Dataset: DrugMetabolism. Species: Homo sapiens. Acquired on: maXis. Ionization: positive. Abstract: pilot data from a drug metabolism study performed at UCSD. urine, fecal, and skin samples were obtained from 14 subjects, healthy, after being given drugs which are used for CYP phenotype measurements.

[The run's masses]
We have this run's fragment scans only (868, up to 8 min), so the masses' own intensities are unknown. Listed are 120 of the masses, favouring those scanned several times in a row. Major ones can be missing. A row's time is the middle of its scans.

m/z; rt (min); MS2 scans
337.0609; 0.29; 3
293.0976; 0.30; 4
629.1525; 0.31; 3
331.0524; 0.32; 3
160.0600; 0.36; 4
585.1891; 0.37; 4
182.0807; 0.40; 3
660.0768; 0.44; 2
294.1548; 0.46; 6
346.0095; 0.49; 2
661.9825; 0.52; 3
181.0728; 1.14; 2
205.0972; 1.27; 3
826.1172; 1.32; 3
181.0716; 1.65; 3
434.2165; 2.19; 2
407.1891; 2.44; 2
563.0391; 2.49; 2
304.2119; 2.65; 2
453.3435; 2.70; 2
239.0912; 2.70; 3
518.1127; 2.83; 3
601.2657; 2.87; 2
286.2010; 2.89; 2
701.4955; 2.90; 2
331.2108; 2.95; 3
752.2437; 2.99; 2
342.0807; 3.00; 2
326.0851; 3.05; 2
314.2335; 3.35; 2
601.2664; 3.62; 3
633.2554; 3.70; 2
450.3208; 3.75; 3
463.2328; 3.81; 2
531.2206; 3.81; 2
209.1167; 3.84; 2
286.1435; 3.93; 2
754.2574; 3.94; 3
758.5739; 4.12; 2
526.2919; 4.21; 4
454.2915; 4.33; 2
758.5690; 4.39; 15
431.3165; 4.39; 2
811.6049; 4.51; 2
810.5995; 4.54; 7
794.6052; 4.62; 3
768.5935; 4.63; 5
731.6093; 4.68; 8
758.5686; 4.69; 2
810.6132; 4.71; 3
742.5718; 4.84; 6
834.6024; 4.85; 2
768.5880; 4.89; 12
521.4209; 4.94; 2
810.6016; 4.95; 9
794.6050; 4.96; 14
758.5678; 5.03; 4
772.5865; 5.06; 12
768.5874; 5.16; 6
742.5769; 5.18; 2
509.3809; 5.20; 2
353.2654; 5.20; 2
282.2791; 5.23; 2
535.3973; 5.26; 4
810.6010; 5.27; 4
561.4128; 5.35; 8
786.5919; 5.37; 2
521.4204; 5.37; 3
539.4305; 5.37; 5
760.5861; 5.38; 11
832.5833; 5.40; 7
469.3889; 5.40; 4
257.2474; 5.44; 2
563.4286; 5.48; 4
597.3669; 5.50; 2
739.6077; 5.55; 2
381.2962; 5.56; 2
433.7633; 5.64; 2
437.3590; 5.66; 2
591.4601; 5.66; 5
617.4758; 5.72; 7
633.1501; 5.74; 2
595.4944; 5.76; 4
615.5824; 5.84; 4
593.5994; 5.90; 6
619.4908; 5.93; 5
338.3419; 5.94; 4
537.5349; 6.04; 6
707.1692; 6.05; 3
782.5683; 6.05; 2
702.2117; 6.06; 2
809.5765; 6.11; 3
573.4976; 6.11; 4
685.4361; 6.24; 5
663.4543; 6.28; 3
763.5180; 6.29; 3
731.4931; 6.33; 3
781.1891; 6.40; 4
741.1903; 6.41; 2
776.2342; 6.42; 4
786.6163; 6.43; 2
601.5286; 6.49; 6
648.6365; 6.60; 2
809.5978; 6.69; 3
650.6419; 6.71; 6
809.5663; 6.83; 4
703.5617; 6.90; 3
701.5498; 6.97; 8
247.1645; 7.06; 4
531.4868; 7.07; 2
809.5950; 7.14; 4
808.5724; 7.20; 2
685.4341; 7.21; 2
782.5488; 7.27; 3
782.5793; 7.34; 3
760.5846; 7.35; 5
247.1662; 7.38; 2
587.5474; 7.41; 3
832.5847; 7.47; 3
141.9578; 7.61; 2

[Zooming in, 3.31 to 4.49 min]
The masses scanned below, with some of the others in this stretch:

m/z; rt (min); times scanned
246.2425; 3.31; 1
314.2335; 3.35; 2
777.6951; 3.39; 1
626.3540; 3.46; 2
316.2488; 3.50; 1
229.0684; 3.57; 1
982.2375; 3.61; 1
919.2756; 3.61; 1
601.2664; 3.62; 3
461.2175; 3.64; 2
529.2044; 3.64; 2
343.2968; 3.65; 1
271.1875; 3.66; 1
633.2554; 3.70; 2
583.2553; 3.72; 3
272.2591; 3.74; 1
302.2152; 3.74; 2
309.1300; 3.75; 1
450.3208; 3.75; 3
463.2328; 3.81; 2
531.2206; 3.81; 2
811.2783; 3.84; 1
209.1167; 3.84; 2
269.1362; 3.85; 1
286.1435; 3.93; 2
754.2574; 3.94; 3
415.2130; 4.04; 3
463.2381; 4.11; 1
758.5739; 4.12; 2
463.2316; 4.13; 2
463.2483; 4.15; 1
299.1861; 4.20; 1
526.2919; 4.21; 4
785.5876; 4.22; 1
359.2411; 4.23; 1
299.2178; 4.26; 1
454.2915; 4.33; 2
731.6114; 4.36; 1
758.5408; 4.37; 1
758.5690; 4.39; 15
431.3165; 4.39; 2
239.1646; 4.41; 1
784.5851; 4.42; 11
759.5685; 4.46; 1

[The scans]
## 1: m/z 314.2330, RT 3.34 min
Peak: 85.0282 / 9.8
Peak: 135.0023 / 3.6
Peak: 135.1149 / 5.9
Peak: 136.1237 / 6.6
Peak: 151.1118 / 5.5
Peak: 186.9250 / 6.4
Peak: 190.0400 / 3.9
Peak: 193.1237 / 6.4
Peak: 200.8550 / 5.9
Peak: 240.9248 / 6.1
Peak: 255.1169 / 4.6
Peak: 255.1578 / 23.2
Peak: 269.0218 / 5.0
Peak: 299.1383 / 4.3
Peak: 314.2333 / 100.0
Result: Best ion formula, uncertain: C17H32NO4+. Class: Fatty Acyls.
Peak formulas, by exact mass:
85.0282 C4H5O2+
135.1149 C10H15+
151.1118 C10H15O+
255.1578 C14H23O4+
314.2333 C17H32NO4+ precursor

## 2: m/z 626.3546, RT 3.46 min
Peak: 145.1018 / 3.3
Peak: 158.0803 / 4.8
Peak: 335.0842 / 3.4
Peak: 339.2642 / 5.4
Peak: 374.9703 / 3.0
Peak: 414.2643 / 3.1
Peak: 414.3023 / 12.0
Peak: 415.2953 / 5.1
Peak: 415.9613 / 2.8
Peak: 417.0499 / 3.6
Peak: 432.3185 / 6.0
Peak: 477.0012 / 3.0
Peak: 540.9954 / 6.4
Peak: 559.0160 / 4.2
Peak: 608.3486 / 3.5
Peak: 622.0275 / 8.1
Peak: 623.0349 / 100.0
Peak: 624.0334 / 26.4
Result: The ion is C32H52NO11+. This scan alone may not settle the call. Much of the strong signal is not assigned to this ion.

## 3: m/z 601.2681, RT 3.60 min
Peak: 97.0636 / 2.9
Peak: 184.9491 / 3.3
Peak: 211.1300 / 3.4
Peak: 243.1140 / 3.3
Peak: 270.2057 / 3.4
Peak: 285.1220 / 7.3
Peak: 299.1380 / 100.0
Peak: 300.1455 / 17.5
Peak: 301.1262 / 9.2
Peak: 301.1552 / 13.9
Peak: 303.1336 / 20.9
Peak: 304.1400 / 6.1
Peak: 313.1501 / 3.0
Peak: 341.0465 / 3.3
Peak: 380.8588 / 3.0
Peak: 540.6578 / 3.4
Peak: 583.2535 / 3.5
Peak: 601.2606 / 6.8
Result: Ion C33H37N4O7+, likely [M+H]+ of C33H36N4O7; structure open.
Peak formulas, by exact mass:
285.1220 C16H17N2O3+
299.1380 C17H19N2O3+

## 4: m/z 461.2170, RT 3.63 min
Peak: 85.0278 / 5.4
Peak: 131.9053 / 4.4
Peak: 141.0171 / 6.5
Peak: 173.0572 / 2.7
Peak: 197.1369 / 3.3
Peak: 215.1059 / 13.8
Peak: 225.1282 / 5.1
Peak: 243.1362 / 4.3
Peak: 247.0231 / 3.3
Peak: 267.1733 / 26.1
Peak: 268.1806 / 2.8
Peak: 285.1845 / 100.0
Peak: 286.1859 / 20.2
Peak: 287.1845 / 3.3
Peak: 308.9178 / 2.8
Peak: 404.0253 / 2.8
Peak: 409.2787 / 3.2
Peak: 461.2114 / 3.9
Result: Ion C25H33O8+, likely [M+H]+ of C25H32O8; structure open.
Peak formulas, by exact mass:
85.0278 C4H5O2+
141.0171 C6H5O4+
215.1059 C14H15O2+
225.1282 C16H17O+
243.1362 C16H19O2+
267.1733 C19H23O+
285.1845 C19H25O2+
461.2114 C25H33O8+ precursor

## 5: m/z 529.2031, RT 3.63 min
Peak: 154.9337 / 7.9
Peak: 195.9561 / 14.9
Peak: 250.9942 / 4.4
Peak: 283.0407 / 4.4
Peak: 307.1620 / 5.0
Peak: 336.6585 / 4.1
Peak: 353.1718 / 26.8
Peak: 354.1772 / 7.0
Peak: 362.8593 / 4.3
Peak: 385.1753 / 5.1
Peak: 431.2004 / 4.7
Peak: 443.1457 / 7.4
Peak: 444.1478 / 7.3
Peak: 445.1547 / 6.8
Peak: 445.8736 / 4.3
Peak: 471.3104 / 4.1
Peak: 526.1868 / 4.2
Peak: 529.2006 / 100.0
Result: Best ion formula, uncertain: C26H34NaO10+.

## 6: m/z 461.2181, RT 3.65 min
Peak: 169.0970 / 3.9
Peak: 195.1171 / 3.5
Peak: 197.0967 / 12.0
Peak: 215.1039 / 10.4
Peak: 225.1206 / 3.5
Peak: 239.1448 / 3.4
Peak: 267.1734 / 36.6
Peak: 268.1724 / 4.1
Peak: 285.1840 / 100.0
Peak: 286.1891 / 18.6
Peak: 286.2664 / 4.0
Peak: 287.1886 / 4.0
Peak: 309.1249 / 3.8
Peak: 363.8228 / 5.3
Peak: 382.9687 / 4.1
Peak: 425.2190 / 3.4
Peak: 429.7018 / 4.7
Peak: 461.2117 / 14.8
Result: Ion C25H33O8+, likely [M+H]+ of C25H32O8; structure open.
Peak formulas, by exact mass:
197.0967 C14H13O+
215.1039 C14H15O2+
267.1734 C19H23O+
285.1840 C19H25O2+
461.2117 C25H33O8+ precursor

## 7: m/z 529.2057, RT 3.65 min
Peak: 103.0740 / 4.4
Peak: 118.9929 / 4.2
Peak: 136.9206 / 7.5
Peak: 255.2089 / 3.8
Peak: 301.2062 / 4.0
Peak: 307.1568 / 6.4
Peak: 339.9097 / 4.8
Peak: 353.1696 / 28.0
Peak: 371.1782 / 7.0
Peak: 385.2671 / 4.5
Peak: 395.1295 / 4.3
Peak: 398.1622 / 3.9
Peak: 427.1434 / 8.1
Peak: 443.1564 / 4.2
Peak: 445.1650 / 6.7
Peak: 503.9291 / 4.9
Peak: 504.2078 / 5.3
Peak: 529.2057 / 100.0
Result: Best ion formula, uncertain: C26H34NaO10+. This scan alone may not settle the call.

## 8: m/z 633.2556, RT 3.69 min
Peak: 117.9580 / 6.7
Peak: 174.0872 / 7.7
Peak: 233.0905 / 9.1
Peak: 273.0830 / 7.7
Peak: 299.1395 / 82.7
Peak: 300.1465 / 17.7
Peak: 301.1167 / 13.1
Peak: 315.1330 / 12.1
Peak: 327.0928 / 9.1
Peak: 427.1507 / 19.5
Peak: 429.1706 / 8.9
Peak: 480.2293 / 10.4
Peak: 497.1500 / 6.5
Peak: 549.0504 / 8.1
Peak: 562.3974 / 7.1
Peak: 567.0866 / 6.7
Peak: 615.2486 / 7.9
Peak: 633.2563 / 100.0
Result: Best ion formula, uncertain: C33H37N4O9+. This spectrum alone may not be enough to confirm it.
Peak formulas, by exact mass:
174.0872 C6H12N3O3+
233.0905 C12H13N2O3+
300.1465 C20H18N3+
301.1167 C16H17N2O4+
315.1330 C17H19N2O4+
497.1500 C25H25N2O9+
615.2486 C33H35N4O8+
633.2563 C33H37N4O9+ precursor

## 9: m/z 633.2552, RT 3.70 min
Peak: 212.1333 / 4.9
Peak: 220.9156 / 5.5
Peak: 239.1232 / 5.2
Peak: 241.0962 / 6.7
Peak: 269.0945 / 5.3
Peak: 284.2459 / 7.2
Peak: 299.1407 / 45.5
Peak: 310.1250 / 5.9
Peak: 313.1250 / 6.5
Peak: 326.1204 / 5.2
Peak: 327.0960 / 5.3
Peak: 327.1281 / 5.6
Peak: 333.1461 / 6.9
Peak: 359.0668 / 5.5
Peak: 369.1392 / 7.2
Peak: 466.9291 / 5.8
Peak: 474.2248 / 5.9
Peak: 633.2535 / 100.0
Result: Best ion formula, uncertain: C33H37N4O9+. This spectrum alone may not be enough to confirm it.
Peak formulas, by exact mass:
239.1232 C8H19N2O6+
241.0962 C14H13N2O2+
327.0960 C17H15N2O5+
327.1281 C13H19N4O6+
359.0668 C20H11N2O5+
633.2535 C33H37N4O9+ precursor

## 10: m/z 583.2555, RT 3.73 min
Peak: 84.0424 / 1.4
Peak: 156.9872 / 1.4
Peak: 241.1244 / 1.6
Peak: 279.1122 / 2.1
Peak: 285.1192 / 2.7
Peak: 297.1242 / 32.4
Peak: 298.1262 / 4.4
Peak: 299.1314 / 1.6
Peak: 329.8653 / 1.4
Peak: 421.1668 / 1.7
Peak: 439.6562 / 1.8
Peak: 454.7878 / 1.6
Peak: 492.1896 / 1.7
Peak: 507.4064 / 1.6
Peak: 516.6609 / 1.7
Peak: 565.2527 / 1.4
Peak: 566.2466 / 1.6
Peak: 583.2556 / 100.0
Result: Best ion formula, uncertain: C33H35N4O6+.
Chance of each structure for C33H34N4O6 [M+H]+:
C=CC1=C(C)C(=O)NC1=Cc1[nH]c(Cc2[nH]c3c(c2CCC(=O)O)C(C)C2=C(C=C)C(=O)NC2=C3)c(CCC(=O)O)c1C 14%
COc1cn2c(c(Cc3c4n(cc(OC)c3=O)-c3c(ccnc3CC(C)C)C4O)c1=O)C(=O)c1ccnc(CC(C)C)c1-2 (in silico) 3%
other 83%
Peak formulas, by exact mass:
156.9872 C4HN2O5+
279.1122 C17H15N2O2+
492.1896 C30H26N3O4+
583.2556 C33H35N4O6+ precursor

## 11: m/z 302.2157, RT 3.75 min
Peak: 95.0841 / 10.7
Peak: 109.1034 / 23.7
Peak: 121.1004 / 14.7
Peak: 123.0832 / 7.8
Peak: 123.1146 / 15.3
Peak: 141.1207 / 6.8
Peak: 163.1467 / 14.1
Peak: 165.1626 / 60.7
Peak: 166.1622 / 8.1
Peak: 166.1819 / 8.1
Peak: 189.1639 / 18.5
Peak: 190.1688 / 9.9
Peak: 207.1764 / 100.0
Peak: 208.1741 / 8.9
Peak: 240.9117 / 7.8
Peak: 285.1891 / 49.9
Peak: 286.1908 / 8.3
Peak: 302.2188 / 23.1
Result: Mass differences fit NH3 to 285.1891.

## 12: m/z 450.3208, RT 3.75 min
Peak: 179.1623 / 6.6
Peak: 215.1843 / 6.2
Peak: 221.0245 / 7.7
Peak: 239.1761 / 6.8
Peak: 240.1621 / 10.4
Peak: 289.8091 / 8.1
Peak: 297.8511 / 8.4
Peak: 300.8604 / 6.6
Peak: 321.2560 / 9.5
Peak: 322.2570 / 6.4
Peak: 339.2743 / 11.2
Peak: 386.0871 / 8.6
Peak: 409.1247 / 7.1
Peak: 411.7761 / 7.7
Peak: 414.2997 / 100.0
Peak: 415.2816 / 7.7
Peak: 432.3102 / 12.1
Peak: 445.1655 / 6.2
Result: Likely glycodeoxycholic acid, CC(CCC(=O)NCC(=O)O)C1CCC2C3CCC4CC(O)CCC4(C)C3CC(O)C12C or a close isomer (C26H43NO5, [M+H]+).
Chance of each structure for C26H43NO5 [M+H]+:
glycodeoxycholic acid, CC(CCC(=O)NCC(=O)O)C1CCC2C3CCC4CC(O)CCC4(C)C3CC(O)C12C 34%
other 66%
Peak formulas, by exact mass:
239.1761 C18H23+
321.2560 C24H33+
322.2570 C16H36NO5+
414.2997 C26H40NO3+
415.2816 C26H39O4+
432.3102 C26H42NO4+

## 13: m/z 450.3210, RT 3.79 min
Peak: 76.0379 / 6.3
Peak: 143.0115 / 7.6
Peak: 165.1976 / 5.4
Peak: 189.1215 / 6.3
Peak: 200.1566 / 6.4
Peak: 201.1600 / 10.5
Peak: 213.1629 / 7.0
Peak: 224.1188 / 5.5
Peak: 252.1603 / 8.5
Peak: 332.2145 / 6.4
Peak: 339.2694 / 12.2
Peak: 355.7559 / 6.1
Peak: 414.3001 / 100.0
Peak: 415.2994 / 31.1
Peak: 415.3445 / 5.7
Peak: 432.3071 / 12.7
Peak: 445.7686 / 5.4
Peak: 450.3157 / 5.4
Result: Ion C26H44NO5+, likely [M+H]+ of C26H43NO5; structure open.
Peak formulas, by exact mass:
76.0379 C2H6NO2+
213.1629 C16H21+
252.1603 C14H22NO3+
339.2694 C24H35O+
414.3001 C26H40NO3+
432.3071 C26H42NO4+
450.3157 C26H44NO5+ precursor

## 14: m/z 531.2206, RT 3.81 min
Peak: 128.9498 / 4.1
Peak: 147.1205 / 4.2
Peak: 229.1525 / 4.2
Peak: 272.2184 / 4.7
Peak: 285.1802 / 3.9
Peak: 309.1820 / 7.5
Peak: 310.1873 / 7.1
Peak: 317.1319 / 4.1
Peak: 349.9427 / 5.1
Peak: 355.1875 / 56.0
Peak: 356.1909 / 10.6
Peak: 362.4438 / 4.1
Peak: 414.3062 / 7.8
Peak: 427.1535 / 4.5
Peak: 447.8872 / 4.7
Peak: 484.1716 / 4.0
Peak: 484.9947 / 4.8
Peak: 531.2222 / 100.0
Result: Best ion formula, uncertain: C26H36NaO10+.
Peak formulas, by exact mass:
285.1802 C17H26NaO2+
317.1319 C16H22NaO5+
355.1875 C20H28NaO4+
531.2222 C26H36NaO10+ precursor

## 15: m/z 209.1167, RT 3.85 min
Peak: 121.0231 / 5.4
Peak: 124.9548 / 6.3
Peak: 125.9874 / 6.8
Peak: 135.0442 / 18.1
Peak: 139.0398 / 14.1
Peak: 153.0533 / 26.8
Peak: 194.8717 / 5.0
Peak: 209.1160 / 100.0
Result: Ion C12H17O3+, likely [M+H]+ of C12H16O3; structure open.
Peak formulas, by exact mass:
135.0442 C8H7O2+
139.0398 C7H7O3+
153.0533 C8H9O3+
209.1160 C12H17O3+ precursor

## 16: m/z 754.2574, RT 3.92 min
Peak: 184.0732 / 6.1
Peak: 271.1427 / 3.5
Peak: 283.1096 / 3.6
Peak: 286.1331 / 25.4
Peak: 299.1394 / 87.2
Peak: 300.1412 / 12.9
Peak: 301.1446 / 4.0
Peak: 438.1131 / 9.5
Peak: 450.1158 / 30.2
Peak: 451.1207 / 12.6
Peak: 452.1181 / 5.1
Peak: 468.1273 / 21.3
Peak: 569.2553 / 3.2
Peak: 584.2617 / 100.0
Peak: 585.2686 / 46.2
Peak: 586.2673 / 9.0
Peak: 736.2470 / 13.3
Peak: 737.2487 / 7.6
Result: Formula candidates: C34H44NO18+, score 0.48. Mass differences fit H2O to 736.2470.

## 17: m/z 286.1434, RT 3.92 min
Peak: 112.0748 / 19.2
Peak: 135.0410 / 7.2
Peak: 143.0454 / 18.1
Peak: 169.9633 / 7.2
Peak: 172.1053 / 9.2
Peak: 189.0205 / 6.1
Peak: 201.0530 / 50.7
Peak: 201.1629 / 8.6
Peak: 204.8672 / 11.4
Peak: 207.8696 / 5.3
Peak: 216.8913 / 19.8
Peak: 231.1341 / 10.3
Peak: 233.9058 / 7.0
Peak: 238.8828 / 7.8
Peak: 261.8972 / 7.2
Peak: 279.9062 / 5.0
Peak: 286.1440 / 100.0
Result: [M+H]+ of C17H19NO3; a weak lead is Piperine, O=C(C=CC=Cc1ccc2c(c1)OCO2)N1CCCCC1 or something close to it.

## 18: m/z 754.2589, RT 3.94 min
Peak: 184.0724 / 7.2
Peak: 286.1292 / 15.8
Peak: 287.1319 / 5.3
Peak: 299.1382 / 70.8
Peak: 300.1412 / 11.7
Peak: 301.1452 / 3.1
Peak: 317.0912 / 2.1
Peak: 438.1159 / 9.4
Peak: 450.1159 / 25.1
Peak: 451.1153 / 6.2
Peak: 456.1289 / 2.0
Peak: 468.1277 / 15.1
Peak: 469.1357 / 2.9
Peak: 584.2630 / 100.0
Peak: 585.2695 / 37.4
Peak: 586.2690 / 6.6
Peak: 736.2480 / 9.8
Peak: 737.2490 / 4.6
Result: Formula candidates: C27H48NO23+, score 0.49; C34H44NO18+, score 0.36; C40H40N3O12+, score 0.12.

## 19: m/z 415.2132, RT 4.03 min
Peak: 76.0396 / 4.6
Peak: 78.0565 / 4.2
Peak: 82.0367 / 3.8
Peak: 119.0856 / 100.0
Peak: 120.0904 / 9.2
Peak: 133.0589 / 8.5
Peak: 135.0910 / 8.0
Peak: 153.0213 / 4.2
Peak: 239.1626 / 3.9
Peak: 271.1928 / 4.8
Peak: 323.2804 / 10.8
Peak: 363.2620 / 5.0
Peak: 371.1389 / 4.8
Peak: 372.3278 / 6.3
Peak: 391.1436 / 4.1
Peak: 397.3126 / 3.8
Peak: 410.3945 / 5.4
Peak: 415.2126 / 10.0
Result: The ion is C24H31O6+. This scan alone may not settle the call.
Peak formulas, by exact mass:
119.0856 C9H11+
415.2126 C24H31O6+ precursor

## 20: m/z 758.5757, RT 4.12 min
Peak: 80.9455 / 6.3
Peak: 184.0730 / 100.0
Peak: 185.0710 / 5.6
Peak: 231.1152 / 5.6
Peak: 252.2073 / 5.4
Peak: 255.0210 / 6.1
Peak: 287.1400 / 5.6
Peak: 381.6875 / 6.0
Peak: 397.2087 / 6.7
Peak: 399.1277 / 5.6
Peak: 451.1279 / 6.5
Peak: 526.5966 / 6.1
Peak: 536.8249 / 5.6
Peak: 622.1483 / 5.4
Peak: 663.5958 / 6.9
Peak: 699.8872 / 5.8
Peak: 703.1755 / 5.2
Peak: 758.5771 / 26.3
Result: Ion C42H81NO8P+, likely [M+H]+ of C42H80NO8P; structure open. This scan alone may not settle the call.
Peak formulas, by exact mass:
663.5958 C42H79O5+

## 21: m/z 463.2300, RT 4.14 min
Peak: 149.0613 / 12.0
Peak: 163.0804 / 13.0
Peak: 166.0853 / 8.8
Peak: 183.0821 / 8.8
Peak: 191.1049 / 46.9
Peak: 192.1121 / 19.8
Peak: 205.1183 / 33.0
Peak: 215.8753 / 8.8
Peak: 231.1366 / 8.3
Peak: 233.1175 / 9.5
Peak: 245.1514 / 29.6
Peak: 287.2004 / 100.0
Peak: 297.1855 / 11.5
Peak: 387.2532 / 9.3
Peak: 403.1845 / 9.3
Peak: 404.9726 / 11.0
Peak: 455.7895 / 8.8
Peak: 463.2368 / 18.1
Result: The ion is C25H35O8+. This scan alone may not settle the call.
Peak formulas, by exact mass:
191.1049 C12H15O2+
231.1366 C15H19O2+
233.1175 C14H17O3+
245.1514 C16H21O2+
287.2004 C19H27O2+
297.1855 C20H25O2+

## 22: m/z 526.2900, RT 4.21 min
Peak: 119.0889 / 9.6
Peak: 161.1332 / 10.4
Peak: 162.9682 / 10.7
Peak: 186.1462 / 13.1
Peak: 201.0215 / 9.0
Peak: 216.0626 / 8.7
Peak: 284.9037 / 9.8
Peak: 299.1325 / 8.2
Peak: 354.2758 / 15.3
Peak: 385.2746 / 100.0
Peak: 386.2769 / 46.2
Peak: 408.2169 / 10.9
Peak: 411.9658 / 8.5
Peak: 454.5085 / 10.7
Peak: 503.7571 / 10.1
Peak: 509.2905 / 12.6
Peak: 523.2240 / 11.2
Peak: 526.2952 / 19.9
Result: Best ion formula, uncertain: C27H45NO7P+. Class: Glycerophospholipids.
Peak formulas, by exact mass:
161.1332 C12H17+
186.1462 C10H20NO2+
385.2746 C25H37O3+
526.2952 C27H45NO7P+ precursor

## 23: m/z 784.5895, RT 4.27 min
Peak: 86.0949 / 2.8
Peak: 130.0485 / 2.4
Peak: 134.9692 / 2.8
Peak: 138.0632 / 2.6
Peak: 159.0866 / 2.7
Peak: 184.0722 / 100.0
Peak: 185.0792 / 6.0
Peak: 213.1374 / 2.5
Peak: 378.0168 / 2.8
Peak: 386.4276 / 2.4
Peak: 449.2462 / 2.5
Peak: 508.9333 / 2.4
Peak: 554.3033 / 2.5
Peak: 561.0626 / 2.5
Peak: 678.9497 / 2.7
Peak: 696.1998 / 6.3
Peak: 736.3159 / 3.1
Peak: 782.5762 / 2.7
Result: Best ion formula, uncertain: C44H83NO8P+.
Peak formulas, by exact mass:
184.0722 C5H15NO4P+
185.0792 C9H13O4+

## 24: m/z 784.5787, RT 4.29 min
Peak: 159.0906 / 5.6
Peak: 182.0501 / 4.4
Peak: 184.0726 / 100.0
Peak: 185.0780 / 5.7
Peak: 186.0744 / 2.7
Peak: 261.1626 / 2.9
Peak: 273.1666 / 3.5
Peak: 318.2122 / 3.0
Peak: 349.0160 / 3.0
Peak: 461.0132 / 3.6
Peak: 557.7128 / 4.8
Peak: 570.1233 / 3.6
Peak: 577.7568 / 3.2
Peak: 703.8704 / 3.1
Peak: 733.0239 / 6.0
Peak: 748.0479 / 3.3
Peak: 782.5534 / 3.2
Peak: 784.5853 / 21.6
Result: A weak lead: PC 36:3, C44H82NO8P, [M+H]+.
Peak formulas, by exact mass:
184.0726 C5H15NO4P+
784.5853 C44H83NO8P+ precursor

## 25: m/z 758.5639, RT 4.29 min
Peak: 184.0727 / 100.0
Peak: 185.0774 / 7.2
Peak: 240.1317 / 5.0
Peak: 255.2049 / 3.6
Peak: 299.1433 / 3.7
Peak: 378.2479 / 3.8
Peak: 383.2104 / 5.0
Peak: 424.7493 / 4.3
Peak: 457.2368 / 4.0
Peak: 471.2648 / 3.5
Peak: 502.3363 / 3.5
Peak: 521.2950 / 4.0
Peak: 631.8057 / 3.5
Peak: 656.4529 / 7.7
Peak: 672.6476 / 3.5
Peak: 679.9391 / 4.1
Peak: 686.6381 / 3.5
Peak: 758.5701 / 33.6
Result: Ion C42H81NO8P+, likely [M+H]+ of C42H80NO8P; structure open.
Peak formulas, by exact mass:
184.0727 C5H15NO4P+
758.5701 C42H81NO8P+ precursor

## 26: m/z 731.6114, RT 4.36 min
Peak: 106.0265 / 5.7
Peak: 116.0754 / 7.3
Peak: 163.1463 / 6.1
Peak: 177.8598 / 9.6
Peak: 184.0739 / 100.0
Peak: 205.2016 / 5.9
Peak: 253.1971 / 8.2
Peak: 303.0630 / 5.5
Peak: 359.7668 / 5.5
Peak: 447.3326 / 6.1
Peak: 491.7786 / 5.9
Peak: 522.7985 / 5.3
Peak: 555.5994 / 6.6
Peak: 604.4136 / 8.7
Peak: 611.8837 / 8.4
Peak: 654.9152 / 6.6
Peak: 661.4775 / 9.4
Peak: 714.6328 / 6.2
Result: Best ion formula, uncertain: C41H84N2O6P+. This scan alone may not settle the call.
Peak formulas, by exact mass:
163.1463 C12H19+
447.3326 C23H48N2O4P+

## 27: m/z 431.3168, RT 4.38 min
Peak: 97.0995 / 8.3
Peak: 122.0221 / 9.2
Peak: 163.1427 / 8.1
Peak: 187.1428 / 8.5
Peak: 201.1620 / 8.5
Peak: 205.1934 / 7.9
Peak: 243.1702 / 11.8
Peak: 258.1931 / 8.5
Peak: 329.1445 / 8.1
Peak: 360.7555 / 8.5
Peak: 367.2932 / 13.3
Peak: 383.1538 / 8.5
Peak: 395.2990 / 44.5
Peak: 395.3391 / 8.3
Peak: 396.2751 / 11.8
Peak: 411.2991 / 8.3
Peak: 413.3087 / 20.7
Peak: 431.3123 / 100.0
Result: Best ion formula, uncertain: C27H43O4+.

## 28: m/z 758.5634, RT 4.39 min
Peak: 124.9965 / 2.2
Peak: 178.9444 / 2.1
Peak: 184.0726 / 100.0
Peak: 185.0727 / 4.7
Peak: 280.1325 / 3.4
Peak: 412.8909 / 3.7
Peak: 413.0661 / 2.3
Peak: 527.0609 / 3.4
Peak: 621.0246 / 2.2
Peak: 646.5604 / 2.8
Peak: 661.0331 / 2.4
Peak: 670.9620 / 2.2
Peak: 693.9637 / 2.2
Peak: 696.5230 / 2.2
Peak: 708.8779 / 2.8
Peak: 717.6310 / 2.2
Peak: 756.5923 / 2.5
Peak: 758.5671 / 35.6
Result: Probably PC 34:2, C42H80NO8P, as [M+H]+.
Peak formulas, by exact mass:
184.0726 C5H15NO4P+
758.5671 C42H81NO8P+ precursor

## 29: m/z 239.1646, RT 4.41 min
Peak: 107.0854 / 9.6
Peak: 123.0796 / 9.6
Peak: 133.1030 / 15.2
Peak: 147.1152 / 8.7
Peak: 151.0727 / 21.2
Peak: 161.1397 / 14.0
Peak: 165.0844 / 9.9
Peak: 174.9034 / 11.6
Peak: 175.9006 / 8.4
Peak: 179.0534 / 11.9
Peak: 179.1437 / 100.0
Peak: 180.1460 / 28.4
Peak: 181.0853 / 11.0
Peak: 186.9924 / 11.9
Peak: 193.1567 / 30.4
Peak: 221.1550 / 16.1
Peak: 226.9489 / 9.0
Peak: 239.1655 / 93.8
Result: Ion C14H23O3+, likely [M+H]+ of C14H22O3; structure open.
Peak formulas, by exact mass:
107.0854 C8H11+
123.0796 C8H11O+
147.1152 C11H15+
179.1437 C12H19O+
181.0853 C10H13O3+
193.1567 C13H21O+
239.1655 C14H23O3+ precursor

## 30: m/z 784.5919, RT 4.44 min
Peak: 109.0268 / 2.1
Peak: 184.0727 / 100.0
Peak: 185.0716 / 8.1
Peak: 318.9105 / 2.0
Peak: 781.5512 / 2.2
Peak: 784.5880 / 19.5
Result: A weak lead: PC 36:3, C44H82NO8P, [M+H]+.
Peak formulas, by exact mass:
184.0727 C5H15NO4P+
784.5880 C44H83NO8P+ precursor

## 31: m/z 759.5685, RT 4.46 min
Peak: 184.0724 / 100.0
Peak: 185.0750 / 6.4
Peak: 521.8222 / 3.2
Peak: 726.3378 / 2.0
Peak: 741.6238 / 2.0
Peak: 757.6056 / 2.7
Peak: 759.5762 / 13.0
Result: Probably PC 34:2, C42H80NO8P, as [M+H]+. The selected precursor is its M+1 isotope peak.

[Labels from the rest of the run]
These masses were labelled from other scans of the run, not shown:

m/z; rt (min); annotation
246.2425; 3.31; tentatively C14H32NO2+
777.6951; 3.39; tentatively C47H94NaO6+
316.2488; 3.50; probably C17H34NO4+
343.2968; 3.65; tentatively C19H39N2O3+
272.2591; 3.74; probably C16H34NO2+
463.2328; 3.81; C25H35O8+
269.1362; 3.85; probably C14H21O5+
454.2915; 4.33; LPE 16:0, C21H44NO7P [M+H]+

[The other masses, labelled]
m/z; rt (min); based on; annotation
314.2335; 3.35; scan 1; tentatively C17H32NO4+
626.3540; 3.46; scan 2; probably C32H52NO11+ (the spectrum may be mixed)
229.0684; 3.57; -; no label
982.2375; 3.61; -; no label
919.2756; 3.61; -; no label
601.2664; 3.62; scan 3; probably C33H36N4O7 [M+H]+
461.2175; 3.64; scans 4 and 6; probably C25H32O8 [M+H]+
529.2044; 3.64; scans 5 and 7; tentatively C26H34NaO10+
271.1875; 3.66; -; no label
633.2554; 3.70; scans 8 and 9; tentatively C33H37N4O9+
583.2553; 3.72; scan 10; tentatively C33H35N4O6+
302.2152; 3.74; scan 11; no label
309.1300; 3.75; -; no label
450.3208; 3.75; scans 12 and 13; likely glycodeoxycholic acid or an isomer, C26H43NO5 [M+H]+
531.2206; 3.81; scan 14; tentatively C26H36NaO10+
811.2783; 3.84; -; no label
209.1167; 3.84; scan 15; probably C12H16O3 [M+H]+
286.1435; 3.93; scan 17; tentatively Piperine or an isomer, C17H19NO3 [M+H]+
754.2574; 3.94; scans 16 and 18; no label
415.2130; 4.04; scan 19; probably C24H31O6+
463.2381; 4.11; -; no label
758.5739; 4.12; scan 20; probably C42H80NO8P [M+H]+
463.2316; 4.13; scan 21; probably C25H35O8+
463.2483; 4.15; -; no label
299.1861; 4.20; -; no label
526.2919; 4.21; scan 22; tentatively C27H45NO7P+
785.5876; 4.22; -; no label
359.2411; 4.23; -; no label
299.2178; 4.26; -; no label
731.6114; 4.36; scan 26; tentatively C41H84N2O6P+
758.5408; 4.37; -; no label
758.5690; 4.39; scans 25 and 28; likely PC 34:2, C42H80NO8P [M+H]+
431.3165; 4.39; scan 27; tentatively C27H43O4+
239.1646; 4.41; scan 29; probably C14H22O3 [M+H]+
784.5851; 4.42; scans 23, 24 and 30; tentatively PC 36:3, C44H82NO8P [M+H]+
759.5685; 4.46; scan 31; perhaps an isotope peak of C42H81NO8P+